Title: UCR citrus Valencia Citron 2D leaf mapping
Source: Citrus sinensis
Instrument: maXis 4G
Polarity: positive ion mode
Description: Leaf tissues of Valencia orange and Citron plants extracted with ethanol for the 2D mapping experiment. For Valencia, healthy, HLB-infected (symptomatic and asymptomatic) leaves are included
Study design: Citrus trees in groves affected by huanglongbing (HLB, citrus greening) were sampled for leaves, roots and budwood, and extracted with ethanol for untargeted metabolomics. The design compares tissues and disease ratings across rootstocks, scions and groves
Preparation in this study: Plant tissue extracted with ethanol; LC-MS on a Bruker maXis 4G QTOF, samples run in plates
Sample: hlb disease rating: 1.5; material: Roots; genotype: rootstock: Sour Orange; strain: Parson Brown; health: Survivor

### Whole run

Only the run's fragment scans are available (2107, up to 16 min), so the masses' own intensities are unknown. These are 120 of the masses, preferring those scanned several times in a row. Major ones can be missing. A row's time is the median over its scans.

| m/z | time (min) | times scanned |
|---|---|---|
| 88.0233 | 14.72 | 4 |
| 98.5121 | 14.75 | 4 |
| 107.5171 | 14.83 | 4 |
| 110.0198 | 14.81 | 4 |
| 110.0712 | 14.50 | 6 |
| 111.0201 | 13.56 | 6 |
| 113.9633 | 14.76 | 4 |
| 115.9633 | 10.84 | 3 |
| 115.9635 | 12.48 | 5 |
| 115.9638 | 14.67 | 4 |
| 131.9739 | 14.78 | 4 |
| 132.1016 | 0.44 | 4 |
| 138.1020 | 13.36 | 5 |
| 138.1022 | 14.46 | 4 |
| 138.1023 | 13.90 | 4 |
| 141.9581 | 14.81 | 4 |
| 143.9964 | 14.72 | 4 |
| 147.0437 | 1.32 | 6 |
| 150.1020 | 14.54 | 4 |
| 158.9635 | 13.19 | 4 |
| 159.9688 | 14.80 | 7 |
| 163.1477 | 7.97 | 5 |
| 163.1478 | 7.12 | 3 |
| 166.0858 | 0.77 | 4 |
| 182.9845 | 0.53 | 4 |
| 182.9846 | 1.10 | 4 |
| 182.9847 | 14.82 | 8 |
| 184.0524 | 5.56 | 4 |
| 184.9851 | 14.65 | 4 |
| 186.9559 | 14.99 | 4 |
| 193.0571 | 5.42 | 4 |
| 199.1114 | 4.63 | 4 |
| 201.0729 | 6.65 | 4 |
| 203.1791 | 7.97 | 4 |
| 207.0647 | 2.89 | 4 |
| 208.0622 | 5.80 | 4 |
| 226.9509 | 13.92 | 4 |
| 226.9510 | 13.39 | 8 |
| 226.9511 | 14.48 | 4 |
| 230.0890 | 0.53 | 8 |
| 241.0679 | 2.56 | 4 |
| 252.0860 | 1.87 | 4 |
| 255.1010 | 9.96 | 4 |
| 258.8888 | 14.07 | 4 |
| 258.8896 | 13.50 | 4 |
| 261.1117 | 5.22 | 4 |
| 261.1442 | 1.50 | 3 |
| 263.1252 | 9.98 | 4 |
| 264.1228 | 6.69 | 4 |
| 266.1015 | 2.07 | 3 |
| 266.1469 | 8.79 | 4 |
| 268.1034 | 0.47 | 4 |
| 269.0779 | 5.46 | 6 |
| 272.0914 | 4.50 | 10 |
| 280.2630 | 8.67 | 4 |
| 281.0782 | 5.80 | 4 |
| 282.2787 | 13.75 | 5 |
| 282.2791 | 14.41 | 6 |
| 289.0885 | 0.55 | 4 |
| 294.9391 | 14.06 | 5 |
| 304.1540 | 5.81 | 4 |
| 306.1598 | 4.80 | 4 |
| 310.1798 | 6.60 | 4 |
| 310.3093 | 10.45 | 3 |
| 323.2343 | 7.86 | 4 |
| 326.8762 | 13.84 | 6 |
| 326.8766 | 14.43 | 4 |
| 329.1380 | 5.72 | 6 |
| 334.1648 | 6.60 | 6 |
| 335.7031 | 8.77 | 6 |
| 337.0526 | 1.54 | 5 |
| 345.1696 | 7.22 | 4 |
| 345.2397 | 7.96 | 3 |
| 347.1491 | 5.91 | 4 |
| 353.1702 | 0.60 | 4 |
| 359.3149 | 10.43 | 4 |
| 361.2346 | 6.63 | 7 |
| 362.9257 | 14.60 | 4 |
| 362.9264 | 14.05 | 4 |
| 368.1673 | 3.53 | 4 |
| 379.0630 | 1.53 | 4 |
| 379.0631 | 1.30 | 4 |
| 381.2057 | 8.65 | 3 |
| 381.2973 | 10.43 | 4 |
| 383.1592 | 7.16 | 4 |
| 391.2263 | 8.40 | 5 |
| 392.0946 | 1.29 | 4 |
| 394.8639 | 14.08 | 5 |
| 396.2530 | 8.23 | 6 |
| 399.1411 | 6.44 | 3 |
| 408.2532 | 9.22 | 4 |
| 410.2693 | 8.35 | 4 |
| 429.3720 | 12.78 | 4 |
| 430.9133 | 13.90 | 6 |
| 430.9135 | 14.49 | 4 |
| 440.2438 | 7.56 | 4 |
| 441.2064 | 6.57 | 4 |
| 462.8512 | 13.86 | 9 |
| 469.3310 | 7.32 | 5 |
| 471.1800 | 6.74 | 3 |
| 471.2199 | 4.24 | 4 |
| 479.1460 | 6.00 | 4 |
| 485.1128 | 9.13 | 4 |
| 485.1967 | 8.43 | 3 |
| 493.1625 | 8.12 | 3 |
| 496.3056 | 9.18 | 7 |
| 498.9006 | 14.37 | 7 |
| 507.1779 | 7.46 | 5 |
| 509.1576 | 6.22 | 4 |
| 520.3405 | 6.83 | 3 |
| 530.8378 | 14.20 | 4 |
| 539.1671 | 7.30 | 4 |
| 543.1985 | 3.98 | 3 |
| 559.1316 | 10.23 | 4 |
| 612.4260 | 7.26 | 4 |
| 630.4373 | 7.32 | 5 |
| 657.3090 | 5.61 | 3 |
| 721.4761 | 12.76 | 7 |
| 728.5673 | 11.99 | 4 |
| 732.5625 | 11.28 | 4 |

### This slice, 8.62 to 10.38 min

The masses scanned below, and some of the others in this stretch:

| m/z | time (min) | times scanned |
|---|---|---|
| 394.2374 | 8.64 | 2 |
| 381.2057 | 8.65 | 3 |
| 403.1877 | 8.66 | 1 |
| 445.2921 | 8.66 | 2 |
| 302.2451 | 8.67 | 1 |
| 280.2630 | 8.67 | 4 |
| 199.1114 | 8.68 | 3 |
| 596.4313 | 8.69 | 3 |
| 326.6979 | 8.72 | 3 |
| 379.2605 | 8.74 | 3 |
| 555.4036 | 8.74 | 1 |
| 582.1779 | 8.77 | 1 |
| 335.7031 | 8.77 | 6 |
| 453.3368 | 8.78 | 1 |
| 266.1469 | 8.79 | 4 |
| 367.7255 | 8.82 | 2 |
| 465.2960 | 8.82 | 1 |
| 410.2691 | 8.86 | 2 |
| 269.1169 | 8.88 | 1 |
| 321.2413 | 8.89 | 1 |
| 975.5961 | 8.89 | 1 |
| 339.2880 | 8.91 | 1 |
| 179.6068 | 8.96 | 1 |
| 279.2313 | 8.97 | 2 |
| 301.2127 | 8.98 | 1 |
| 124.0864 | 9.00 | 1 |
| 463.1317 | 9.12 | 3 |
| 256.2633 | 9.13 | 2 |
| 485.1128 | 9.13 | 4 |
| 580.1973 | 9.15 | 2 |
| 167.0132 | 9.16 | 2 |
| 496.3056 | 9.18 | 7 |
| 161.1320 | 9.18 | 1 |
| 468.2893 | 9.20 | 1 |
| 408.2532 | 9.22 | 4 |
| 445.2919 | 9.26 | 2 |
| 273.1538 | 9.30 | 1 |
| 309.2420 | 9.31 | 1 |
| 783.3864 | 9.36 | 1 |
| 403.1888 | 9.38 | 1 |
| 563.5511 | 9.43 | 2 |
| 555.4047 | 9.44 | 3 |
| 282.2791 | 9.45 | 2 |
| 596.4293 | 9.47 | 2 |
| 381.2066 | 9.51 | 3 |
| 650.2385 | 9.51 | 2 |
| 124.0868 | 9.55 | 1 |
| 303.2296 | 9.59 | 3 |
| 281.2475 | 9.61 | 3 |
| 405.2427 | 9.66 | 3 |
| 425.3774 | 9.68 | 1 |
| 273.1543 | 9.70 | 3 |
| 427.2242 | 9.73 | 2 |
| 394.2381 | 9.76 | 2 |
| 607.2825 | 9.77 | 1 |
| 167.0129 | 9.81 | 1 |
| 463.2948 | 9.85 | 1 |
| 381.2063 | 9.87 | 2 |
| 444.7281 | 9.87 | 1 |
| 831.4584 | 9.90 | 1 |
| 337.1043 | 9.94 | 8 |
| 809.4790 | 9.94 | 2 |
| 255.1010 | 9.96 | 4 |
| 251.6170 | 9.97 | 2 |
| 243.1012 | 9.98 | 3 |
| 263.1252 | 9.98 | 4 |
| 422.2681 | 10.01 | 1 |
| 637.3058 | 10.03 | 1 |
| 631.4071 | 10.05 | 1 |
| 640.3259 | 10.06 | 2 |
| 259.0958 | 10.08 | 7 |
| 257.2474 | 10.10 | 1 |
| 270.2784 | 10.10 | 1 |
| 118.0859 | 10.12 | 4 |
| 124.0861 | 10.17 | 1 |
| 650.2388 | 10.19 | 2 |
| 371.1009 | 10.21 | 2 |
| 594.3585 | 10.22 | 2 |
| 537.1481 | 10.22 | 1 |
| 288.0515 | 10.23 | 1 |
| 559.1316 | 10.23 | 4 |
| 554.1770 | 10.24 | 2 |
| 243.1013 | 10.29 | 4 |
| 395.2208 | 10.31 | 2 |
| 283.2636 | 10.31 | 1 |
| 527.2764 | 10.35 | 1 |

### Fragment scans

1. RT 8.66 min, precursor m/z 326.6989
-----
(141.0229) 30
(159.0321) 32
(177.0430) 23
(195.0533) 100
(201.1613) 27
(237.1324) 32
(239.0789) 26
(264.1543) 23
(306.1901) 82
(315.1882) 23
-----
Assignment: Not annotated.

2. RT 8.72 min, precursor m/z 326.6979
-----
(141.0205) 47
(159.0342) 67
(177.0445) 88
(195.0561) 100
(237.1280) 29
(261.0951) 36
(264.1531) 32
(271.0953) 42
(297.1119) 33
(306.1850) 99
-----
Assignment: No annotation.

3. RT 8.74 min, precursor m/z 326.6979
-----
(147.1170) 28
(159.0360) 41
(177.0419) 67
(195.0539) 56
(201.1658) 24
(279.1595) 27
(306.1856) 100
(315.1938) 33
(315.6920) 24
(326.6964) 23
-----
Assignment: No annotation.

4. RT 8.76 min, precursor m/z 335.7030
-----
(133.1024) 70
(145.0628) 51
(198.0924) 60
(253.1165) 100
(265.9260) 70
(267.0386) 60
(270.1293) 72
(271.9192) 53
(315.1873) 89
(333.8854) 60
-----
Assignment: Unassigned.

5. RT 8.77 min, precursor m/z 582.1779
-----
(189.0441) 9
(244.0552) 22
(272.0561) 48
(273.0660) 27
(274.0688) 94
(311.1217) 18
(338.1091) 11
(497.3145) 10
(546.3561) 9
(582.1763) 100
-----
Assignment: Tentative composition C33H28NO9+. A better scan would help confirm this. Estimated probability 0.84.
Fragment ions:
- 272.0561: C14H10NO5+
- 274.0688: C14H12NO5+
- 582.1763: C33H28NO9+ precursor

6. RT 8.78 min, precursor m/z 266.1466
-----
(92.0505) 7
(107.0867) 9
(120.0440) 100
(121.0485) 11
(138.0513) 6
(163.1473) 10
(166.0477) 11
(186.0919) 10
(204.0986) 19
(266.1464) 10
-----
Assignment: Small ions: 107.0867 C8H11+.

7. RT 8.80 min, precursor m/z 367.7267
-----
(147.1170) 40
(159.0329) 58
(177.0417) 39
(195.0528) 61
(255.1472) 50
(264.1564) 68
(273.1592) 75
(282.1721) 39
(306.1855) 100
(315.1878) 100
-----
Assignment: Small ions: 147.1170 C11H15+.

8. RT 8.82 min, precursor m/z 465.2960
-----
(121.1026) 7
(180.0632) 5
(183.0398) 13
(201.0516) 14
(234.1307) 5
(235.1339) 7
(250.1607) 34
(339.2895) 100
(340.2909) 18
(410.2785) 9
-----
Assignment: Tentative composition C23H46O7P+. A better scan would help confirm this. Estimated probability 0.62.
Possible structures for C23H45O7P [M+H]+ (probability):
- CCCCCCCCC=CCCCCCCCC(=O)OCC(O)COP(=O)(O)OCC: 21%
- CCCCCCCCC=CCCCCCCCC(=O)OCC(O)COP(=O)(OC)OC: 12%
- CCCCCCCCCCCCCCCC=CC(=O)OCC(O)COP(=O)(O)OCC: 3%
- none of these: 64%
Fragment ions:
- 201.0516: C5H14O6P+
- 235.1339: C14H19O3+
- 339.2895: C21H39O3+

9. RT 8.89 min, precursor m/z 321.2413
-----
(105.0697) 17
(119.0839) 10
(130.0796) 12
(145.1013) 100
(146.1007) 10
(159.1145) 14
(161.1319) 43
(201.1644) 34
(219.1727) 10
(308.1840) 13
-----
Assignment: The ion is C20H33O3+. A better scan would help confirm this. Estimated probability 0.95.
Possible structures for C20H32O3 [M+H]+ (probability):
- CCC(C)C(=O)OC1CC=CC2=CC(O)C(C)C(C(C)(C)C)C21: 18%
- CCC(C)C(=O)OC1CC(O)C=C2C=CC(C)C(C(C)(C)C)C21: 13%
- none of these: 69%
Fragment ions:
- 105.0697: C8H9+
- 145.1013: C11H13+
- 161.1319: C12H17+
- 201.1644: C15H21+
- 219.1727: C15H23O+

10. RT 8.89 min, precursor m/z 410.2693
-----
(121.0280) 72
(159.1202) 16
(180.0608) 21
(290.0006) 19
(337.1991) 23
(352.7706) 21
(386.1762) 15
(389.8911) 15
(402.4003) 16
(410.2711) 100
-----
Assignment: Tentative composition C26H36NO3+. A better scan would help confirm this. Some main peaks are unassigned, so the spectrum may be mixed.

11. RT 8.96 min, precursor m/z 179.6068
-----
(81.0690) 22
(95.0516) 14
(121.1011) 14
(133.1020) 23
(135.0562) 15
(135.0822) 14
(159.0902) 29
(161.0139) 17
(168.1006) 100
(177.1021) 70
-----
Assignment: No confident match or formula.

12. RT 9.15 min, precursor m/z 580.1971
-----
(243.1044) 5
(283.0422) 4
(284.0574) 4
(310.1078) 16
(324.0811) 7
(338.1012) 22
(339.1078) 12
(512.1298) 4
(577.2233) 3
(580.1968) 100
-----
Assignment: Ranked ion formulas (unconfirmed): C34H30NO8+ 0.11.

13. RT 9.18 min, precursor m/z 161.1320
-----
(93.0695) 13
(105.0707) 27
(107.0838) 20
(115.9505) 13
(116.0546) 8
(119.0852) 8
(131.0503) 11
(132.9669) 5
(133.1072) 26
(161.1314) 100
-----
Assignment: Tentative composition C12H17+.

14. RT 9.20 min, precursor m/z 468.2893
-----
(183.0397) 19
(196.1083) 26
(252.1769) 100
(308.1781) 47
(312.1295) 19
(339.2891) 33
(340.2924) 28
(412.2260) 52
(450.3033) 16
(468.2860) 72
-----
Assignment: Precursor loses C4H8 to 412.2260. Ranked ion formulas (unconfirmed): C24H42N3O4S+ 0.09.

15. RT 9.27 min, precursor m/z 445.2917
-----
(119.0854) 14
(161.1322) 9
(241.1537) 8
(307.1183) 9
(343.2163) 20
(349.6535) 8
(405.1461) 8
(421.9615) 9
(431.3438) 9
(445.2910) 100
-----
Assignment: Small ions: 119.0854 C9H11+.

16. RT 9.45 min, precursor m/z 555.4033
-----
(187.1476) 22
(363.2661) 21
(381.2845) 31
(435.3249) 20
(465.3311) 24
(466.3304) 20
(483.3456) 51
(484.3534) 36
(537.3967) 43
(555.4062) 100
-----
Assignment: Tentative composition C35H55O5+. Estimated probability 0.67.
Fragment ions:
- 187.1476: C14H19+
- 363.2661: C26H35O+
- 435.3249: C30H43O2+
- 483.3456: C31H47O4+ loss of C4H8O
- 537.3967: C35H53O4+ loss of H2O
- 555.4062: C35H55O5+ precursor

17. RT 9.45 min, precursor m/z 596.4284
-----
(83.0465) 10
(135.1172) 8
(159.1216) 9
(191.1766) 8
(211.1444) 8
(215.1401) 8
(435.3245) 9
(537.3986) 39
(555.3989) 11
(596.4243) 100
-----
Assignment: Small ions: 135.1172 C10H15+.

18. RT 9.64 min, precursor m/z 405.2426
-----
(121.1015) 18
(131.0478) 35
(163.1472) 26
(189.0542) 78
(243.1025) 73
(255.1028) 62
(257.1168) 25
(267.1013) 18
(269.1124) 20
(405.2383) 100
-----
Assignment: Small ions: 121.1015 C9H13+. Ranked ion formulas (unconfirmed): C19H37N2O5S+ 0.12.

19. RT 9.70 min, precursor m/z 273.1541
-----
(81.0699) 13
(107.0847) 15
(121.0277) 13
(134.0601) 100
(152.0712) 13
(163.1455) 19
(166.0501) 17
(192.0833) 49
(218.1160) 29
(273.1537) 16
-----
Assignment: Small ions: 81.0699 C6H9+.

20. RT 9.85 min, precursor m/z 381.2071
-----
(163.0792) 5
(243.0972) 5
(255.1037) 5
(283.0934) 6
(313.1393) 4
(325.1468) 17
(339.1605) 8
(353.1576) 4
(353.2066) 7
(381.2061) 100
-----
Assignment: Tentative composition C24H29O4+.

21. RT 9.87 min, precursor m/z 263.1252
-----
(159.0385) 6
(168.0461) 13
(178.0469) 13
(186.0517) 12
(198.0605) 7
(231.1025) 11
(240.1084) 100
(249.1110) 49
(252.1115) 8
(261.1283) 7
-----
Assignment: Tentative composition C15H19O4+. Another ion of the same compound would help confirm this. Some main peaks are unassigned, so the spectrum may be mixed.

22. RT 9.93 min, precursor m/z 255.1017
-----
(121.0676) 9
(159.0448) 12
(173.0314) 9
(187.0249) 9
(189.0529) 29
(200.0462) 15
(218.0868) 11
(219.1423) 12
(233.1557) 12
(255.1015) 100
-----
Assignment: Tentative composition C16H15O3+.

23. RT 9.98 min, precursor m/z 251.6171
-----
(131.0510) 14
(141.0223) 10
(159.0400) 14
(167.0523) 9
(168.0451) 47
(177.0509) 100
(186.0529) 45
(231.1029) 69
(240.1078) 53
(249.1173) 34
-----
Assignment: No confident match or formula.

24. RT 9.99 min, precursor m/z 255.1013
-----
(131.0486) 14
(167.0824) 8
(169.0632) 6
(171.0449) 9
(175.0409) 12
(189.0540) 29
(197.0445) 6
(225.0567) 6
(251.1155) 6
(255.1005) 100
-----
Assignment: The ion is C16H15O3+.

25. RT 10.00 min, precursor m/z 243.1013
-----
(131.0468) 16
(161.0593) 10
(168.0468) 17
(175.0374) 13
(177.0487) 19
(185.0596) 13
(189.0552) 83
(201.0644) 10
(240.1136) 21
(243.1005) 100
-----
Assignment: Likely formula C15H14O3 ([M+H]+, ion C15H15O3+). Estimated probability 0.80. Likely class: Coumarins and derivatives.
Fragment ions:
- 161.0593: C10H9O2+ loss of C5H6O
- 175.0374: C10H7O3+ loss of C5H8
- 185.0596: C12H9O2+ loss of C3H6O
- 189.0552: C11H9O3+ loss of C4H6
- 243.1005: C15H15O3+ precursor

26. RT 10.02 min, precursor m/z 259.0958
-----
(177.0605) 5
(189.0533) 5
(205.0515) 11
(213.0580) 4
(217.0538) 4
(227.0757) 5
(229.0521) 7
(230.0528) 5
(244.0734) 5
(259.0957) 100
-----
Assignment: Tentative composition C15H15O4+.

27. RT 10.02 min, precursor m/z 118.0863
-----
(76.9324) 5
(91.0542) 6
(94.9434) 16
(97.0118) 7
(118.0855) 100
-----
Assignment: Tentative composition C5H12NO2+.

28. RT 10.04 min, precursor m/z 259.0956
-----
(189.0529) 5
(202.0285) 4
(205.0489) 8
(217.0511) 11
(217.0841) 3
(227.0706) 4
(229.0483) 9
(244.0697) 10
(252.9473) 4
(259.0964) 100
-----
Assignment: Likely formula C15H14O4 ([M+H]+, ion C15H15O4+).

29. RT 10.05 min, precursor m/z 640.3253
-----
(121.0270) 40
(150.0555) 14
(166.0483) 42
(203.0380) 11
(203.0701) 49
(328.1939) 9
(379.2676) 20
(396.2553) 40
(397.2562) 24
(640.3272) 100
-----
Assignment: Ranked ion formulas (unconfirmed): C32H51NO10P+ 0.16; C39H46NO7+ 0.09.

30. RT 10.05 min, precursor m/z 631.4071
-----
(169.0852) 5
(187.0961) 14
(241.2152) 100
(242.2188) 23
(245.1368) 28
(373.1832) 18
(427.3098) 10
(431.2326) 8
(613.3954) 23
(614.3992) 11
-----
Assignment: Likely formula C33H58O11 ([M+H]+, ion C33H59O11+). Another ion of the same compound would help confirm this. Estimated probability 0.83.
Fragment ions:
- 169.0852: C9H13O3+
- 187.0961: C9H15O4+
- 241.2152: C15H29O2+
- 245.1368: C12H21O5+
- 373.1832: C18H29O8+
- 613.3954: C33H57O10+ loss of H2O

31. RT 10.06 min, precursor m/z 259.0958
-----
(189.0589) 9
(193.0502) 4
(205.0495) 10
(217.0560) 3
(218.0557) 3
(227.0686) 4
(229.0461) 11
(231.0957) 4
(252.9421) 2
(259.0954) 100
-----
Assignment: The ion is C15H15O4+. A better scan would help confirm this.

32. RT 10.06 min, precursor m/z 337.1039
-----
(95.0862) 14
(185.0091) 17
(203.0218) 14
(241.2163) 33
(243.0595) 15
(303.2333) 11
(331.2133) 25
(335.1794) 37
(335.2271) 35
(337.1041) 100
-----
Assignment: Small ions: 95.0862 C7H11+.

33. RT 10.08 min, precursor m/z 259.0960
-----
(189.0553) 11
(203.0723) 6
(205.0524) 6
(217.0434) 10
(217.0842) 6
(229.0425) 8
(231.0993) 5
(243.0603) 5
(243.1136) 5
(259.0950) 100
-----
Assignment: Tentative composition C15H15O4+.

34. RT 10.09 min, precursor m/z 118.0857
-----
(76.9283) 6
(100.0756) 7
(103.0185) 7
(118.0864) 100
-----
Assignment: The ion is C5H12NO2+.

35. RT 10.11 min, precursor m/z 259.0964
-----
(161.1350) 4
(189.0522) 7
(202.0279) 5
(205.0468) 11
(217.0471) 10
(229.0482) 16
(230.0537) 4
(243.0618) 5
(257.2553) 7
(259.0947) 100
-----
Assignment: The ion is C15H15O4+.

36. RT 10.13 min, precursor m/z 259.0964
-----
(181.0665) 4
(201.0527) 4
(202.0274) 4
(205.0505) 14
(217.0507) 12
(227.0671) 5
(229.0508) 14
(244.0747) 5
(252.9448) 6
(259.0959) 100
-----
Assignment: Likely formula C15H14O4 ([M+H]+, ion C15H15O4+). Estimated probability 0.76.
Fragment ions:
- 201.0527: C12H9O3+ loss of C3H6O
- 205.0505: C11H9O4+ loss of C4H6
- 217.0507: C12H9O4+ loss of C3H6
- 229.0508: C13H9O4+ loss of C2H6
- 259.0959: C15H15O4+ precursor

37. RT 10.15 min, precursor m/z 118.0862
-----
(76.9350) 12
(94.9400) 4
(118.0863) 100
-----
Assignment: The ion is C5H12NO2+. A better scan would help confirm this.

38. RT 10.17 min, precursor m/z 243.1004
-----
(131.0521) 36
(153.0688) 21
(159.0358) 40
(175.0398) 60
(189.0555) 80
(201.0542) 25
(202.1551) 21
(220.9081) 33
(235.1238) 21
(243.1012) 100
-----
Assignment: Tentative composition C15H15O3+. A better scan would help confirm this.

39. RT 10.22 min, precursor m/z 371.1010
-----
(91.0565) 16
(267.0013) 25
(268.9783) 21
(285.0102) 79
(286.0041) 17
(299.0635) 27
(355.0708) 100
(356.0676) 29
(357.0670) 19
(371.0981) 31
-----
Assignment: Reads as siloxane background ion. Estimated probability 0.95.

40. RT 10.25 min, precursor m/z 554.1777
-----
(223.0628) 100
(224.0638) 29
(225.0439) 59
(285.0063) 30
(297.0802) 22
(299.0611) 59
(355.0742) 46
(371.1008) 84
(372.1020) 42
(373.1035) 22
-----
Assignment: Reads as siloxane background ion. Estimated probability 0.95.

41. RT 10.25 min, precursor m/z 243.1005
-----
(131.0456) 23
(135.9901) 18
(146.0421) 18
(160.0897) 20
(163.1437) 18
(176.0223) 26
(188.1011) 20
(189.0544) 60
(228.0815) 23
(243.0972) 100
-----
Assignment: Precursor loses SO3 to 163.1437.

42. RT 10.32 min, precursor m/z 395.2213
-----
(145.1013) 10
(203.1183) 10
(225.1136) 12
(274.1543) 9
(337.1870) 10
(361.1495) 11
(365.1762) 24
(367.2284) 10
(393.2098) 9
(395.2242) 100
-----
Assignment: Tentative composition C25H31O4+. A better scan would help confirm this.

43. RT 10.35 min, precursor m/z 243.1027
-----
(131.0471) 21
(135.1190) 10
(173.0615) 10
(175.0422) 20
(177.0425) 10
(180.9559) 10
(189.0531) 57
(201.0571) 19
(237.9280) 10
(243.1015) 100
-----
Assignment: Tentative composition C15H15O3+.

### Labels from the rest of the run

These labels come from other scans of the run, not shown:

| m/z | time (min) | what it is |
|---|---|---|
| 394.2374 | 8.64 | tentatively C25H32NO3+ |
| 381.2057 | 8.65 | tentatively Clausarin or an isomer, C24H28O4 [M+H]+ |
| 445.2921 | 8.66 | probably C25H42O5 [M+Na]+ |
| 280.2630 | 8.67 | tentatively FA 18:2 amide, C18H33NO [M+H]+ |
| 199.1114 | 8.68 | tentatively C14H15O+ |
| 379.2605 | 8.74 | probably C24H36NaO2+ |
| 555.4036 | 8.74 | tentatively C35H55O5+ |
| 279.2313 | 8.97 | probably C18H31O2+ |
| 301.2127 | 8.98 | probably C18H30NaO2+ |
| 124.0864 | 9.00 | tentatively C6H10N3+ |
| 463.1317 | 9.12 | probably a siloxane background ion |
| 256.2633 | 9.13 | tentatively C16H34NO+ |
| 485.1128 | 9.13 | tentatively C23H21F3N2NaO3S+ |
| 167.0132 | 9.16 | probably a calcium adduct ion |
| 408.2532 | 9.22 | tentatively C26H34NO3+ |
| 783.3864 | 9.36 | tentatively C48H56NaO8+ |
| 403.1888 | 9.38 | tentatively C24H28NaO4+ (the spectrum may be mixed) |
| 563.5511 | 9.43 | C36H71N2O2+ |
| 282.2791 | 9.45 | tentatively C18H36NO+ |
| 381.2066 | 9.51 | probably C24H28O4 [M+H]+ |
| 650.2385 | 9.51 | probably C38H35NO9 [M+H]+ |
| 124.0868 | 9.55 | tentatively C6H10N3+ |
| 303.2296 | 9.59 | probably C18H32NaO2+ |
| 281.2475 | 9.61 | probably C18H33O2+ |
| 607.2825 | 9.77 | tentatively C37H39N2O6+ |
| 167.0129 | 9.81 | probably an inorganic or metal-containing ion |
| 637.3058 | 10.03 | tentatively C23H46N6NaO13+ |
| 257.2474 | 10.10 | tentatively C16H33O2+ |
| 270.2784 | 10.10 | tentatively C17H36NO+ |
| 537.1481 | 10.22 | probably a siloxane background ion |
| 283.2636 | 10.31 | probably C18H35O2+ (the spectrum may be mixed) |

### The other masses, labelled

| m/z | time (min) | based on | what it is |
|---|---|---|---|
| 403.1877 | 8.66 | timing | probably [M+Na]+ of the molecule that gives 381.2057 (tentatively Clausarin or an isomer) |
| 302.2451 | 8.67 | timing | probably [M+Na]+ of the molecule that gives 280.2630 (tentatively FA 18:2 amide) |
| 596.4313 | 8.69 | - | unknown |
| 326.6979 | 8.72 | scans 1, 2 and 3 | unknown |
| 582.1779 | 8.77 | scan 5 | tentatively C33H28NO9+ |
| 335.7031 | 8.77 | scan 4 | unknown |
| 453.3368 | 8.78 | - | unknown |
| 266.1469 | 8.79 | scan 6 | unknown |
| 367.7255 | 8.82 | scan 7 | unknown |
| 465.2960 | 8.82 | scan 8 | tentatively C23H46O7P+ |
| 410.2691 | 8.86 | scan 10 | tentatively C26H36NO3+ (the spectrum may be mixed) |
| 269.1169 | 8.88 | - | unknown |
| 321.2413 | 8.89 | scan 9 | probably C20H33O3+ |
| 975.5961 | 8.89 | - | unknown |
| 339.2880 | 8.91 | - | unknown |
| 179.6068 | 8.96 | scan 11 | unknown |
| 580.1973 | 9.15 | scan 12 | unknown |
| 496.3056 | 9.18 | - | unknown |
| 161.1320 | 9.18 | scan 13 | tentatively C12H17+ |
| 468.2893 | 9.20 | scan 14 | unknown |
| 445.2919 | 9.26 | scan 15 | unknown |
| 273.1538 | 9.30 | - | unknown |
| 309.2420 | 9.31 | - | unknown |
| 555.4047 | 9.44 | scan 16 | tentatively C35H55O5+ |
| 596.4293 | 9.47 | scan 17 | unknown |
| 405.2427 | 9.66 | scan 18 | unknown |
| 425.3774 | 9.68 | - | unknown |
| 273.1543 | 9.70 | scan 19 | unknown |
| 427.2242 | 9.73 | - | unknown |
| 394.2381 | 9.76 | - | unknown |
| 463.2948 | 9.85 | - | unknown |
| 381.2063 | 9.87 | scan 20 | tentatively C24H29O4+ |
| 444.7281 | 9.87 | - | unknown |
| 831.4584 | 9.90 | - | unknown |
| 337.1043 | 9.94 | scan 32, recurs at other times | unknown (perhaps background, or a peak's tail) |
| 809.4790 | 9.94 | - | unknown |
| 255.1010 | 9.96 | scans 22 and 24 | tentatively C16H15O3+ |
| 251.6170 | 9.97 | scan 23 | unknown |
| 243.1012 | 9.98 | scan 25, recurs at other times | probably C15H14O3 [M+H]+ (perhaps background, or a peak's tail) |
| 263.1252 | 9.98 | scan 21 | tentatively C15H19O4+ (the spectrum may be mixed) |
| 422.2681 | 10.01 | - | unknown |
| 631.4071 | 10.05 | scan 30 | probably C33H58O11 [M+H]+ |
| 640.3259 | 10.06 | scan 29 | unknown |
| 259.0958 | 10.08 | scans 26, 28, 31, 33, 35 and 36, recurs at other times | probably C15H14O4 [M+H]+ (perhaps background, or a peak's tail) |
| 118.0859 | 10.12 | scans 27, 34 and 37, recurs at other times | tentatively C5H12NO2+ (perhaps background, or a peak's tail) |
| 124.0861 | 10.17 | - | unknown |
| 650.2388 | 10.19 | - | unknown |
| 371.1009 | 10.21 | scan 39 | probably a siloxane background ion |
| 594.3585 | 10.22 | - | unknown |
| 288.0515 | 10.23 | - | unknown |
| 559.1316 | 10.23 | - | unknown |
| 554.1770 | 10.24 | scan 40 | probably a siloxane background ion |
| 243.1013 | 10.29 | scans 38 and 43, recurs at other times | tentatively C15H15O3+ (perhaps background, or a peak's tail) |
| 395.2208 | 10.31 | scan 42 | tentatively C25H31O4+ |
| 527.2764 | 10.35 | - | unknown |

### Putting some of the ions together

- At 8.65 min, 2 masses probably come from one molecule, tentatively Clausarin or an isomer (C24H28O4): 381.2057 [M+H]+ and 403.1877 [M+Na]+.
- At 8.67 min, 2 masses probably come from one molecule, tentatively FA 18:2 amide (C18H33NO): 280.2630 [M+H]+ and 302.2451 [M+Na]+.